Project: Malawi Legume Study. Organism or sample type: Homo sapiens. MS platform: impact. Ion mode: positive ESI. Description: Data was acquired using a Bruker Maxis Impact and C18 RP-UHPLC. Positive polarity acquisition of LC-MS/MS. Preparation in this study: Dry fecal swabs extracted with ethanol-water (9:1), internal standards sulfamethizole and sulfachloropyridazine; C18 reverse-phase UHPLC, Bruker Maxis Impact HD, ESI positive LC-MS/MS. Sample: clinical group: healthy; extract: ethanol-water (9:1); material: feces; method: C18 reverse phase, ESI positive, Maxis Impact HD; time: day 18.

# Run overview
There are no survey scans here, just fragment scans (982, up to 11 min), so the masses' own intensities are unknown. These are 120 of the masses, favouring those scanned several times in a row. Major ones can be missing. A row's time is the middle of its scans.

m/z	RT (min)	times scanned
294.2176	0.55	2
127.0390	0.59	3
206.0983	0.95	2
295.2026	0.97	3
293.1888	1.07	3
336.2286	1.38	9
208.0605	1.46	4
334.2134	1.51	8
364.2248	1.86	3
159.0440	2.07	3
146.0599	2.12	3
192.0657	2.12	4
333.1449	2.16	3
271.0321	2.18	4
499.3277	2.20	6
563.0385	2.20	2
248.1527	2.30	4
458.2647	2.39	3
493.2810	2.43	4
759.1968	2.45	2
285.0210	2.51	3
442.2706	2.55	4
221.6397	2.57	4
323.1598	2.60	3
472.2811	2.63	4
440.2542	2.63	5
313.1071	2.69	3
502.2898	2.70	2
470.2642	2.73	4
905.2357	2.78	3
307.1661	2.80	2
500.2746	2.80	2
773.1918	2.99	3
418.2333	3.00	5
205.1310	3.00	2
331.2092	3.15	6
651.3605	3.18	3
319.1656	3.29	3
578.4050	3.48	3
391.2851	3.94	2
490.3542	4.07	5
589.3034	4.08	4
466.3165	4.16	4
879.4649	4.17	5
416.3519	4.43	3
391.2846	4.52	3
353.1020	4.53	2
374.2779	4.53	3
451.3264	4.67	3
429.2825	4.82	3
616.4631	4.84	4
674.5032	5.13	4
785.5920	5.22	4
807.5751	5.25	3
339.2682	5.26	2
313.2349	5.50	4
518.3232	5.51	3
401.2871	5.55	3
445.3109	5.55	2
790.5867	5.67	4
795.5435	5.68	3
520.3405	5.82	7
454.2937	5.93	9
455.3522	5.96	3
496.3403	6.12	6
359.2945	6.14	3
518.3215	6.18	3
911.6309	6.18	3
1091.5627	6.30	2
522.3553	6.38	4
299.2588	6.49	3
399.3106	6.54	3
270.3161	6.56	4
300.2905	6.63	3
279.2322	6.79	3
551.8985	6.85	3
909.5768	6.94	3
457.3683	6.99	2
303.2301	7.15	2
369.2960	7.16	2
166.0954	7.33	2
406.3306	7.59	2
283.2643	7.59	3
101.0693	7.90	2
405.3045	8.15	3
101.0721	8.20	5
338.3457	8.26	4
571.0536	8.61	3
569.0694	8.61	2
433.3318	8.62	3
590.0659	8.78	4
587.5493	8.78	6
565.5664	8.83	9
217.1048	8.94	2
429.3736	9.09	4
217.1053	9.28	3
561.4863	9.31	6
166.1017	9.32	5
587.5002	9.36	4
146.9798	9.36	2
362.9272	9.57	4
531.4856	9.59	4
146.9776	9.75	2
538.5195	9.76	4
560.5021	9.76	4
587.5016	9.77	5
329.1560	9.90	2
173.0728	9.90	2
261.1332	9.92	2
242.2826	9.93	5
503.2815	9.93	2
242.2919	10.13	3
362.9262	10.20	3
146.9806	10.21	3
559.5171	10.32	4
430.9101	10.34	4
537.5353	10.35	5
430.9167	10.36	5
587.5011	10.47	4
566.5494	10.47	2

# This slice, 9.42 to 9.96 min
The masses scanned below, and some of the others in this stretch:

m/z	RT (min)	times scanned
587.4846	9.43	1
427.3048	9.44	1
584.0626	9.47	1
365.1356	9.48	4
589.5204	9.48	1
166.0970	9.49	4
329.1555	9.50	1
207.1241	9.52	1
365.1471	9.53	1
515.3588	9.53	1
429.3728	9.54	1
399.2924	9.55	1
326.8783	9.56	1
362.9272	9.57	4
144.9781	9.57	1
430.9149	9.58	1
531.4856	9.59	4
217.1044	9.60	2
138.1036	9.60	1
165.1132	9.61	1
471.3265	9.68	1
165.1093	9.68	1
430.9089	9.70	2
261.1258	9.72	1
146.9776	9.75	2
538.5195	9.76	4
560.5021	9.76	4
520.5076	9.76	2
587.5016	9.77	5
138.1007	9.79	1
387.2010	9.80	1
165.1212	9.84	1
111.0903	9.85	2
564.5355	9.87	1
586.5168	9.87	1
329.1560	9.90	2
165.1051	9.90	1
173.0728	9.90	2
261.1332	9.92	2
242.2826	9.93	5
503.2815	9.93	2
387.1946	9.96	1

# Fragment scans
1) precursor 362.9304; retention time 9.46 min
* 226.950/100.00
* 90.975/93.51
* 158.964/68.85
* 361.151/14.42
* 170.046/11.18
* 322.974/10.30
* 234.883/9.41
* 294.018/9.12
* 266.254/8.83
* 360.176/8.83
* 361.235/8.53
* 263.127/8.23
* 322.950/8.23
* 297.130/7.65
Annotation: Likely inorganic or metal-containing ion. (p = 0.80)

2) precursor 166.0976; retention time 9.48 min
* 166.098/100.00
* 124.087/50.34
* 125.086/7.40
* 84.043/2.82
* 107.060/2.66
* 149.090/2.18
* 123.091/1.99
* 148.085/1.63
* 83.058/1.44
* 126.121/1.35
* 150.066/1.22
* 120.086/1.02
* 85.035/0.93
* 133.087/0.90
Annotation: C8H12N3O+; most likely C8H11N3O as [M+H]+. No structure assigned. This scan alone may not settle the call. (p = 0.88).
Peak formulas, by exact mass: 107.060 C6H7N2+ (loss of C2H5NO); 124.087 C6H10N3+ (loss of C2H2O); 166.098 C8H12N3O+ (precursor)

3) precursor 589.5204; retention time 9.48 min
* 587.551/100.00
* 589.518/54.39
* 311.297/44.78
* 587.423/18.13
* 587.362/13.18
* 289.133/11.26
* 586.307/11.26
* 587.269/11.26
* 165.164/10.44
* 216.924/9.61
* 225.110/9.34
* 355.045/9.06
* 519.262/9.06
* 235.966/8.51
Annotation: Tentative composition C38H69O4+. This scan alone may not settle the call.

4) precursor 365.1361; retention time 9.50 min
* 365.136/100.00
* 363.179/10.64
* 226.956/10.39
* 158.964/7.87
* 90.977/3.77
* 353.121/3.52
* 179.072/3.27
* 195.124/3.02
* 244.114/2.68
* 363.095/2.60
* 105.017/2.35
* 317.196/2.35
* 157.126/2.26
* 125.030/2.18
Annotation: Tentative composition C20H22NaO5+. This scan alone may not settle the call.

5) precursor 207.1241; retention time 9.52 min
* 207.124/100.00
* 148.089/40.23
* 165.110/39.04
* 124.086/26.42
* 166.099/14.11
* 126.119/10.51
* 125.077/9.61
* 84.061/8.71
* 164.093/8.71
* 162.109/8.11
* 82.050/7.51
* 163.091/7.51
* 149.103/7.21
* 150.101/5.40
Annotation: Tentative composition C10H15N4O+.

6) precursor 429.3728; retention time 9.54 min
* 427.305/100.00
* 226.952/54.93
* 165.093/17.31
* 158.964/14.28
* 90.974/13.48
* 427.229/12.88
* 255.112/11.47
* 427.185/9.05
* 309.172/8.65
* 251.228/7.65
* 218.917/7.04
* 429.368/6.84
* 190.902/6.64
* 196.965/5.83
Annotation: Tentative composition C29H49O2+. Much of the strong signal is not assigned to this ion.

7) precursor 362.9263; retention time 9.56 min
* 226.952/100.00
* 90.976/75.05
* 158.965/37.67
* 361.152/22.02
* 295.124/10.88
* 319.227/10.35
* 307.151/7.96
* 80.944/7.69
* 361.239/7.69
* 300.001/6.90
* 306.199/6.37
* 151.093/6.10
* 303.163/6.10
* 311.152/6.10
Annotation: Likely salt cluster ion. (p = 0.80)

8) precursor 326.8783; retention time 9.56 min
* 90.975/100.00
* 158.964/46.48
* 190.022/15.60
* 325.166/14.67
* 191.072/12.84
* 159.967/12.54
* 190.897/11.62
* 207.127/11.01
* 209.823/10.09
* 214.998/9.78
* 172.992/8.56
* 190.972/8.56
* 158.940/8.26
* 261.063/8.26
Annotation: Tentative composition C5H2ClKN4NaO3S2+. Another ion of the same compound would help confirm this. Much of the strong signal is not assigned to this ion.

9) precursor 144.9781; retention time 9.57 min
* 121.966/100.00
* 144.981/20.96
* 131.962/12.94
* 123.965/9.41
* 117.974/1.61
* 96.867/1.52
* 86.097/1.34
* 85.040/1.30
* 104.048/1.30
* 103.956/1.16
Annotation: Likely inorganic or metal-containing ion. (p = 0.80)

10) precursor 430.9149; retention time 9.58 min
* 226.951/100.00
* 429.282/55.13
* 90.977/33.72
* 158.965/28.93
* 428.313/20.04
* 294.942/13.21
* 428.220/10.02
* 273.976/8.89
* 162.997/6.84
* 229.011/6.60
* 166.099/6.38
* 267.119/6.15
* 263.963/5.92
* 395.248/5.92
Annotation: Likely salt cluster ion. This scan alone may not settle the call. (p = 0.67)

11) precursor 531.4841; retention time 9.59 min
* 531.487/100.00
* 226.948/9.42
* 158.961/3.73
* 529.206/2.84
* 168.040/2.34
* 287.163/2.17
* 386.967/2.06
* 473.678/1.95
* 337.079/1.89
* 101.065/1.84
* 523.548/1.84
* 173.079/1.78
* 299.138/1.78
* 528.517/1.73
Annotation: Ion formula C32H64N2NaO2+; adduct and structure open. Another ion of the same compound would help confirm this.

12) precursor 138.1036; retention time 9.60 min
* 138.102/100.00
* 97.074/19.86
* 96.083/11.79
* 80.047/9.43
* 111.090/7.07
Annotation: Tentative composition C7H12N3+. This scan alone may not settle the call.

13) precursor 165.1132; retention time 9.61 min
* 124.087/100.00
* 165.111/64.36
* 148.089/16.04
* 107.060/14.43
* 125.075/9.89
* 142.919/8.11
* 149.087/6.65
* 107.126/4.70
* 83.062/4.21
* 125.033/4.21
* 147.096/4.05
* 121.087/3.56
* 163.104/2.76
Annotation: Candidate ion formulas, none certain: C8H13N4+ 0.59. If C8H13N4+: fragments: 124.087 C6H10N3+, 107.060 C6H7N2+. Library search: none.

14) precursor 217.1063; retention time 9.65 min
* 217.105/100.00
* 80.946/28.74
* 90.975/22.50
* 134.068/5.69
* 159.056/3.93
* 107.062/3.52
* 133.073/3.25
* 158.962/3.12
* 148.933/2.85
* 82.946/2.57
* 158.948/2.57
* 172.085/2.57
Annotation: Likely inorganic or metal-containing ion. (p = 0.80)

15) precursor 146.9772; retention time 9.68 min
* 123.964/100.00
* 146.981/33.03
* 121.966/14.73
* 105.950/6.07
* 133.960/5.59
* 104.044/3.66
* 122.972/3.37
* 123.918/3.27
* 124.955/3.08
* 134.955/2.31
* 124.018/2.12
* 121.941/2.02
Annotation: Likely inorganic or metal-containing ion. (p = 0.80)

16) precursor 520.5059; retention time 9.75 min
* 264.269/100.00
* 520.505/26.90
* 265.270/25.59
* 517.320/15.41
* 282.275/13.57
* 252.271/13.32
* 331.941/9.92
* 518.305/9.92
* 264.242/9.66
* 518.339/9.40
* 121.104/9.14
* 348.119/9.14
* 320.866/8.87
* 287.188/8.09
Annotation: Tentative composition C34H66NO2+. (p = 0.77). Class: Sphingolipids.
Peak formulas, by exact mass: 264.269 C18H34N+; 520.505 C34H66NO2+ (precursor)

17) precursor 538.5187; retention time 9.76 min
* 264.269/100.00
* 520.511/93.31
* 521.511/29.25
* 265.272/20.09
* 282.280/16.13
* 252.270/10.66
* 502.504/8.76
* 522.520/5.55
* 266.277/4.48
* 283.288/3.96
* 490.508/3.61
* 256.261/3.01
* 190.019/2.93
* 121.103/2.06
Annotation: Cer 18:1;O2/16:0, C34H67NO3, [M+H]+; ceramide by its class-specific fragments. Double-bond positions are not determined.
Peak formulas, by exact mass: 252.270 C17H34N+; 264.269 C18H34N+; 282.280 C18H36NO+; 520.511 C34H66NO2+ (loss of H2O)

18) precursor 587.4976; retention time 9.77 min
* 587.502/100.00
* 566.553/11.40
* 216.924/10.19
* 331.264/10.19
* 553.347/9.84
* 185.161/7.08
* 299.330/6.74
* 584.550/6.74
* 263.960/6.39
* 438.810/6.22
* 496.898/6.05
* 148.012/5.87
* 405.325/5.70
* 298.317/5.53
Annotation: Tentative composition C36H68NaO4+. Another ion of the same compound would help confirm this.

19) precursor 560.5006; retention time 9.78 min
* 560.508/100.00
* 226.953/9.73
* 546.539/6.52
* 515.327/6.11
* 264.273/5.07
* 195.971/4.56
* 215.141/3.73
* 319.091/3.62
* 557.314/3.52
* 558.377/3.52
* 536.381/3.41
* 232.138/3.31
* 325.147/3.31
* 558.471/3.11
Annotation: Appears at about the same time as scan 17, and together they fit one molecule, C34H67NO3, as [M+H]+ there and [M+Na]+ here. From this scan alone: Tentative composition C36H66NO3+. This scan alone may not settle the call.

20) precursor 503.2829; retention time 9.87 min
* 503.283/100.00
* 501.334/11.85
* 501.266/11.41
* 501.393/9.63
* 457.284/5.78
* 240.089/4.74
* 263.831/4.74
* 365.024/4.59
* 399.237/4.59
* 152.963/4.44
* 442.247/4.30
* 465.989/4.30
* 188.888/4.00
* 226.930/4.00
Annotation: No confident formula. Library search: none.

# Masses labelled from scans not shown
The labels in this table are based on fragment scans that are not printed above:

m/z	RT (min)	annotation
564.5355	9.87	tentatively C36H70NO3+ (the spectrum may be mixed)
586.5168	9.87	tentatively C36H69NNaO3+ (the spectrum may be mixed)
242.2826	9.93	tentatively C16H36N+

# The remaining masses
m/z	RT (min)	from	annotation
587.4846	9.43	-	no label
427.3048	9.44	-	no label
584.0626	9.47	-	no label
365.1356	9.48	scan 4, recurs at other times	tentatively C20H22NaO5+ (perhaps background, or a peak's tail)
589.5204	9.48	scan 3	tentatively C38H69O4+
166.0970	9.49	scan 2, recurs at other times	probably C8H11N3O [M+H]+ (perhaps background, or a peak's tail)
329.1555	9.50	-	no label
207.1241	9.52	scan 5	tentatively C10H15N4O+
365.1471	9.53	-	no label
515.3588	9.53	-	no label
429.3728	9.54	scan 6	tentatively C29H49O2+ (the spectrum may be mixed)
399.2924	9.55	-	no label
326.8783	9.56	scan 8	tentatively C5H2ClKN4NaO3S2+ (the spectrum may be mixed)
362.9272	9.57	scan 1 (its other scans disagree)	probably an inorganic or metal-containing ion
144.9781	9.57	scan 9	probably an inorganic or metal-containing ion
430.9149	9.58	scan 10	probably a salt cluster ion
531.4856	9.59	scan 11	probably C32H64N2NaO2+
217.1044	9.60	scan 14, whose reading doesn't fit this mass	no label
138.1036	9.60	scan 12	tentatively C7H12N3+
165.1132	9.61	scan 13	no label
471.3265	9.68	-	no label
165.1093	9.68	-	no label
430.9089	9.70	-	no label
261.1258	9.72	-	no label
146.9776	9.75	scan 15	probably an inorganic or metal-containing ion
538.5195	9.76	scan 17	Cer 18:1;O2/16:0, C34H67NO3 [M+H]+
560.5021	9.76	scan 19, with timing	tentatively C36H66NO3+, though it may just be [M+Na]+ of the molecule that gives 538.5195 (Cer 18:1;O2/16:0)
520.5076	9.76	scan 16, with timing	probably [M+H-H2O]+ of the molecule that gives 538.5195 (Cer 18:1;O2/16:0)
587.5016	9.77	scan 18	tentatively C36H68NaO4+
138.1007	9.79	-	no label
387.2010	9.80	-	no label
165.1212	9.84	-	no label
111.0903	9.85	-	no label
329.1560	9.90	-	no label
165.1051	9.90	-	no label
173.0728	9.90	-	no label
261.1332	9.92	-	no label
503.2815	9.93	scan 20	no label
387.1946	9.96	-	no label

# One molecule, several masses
- At 9.76 min, 2 masses probably come from one molecule, Cer 18:1;O2/16:0 (C34H67NO3): 538.5195 [M+H]+ and 520.5076 [M+H-H2O]+.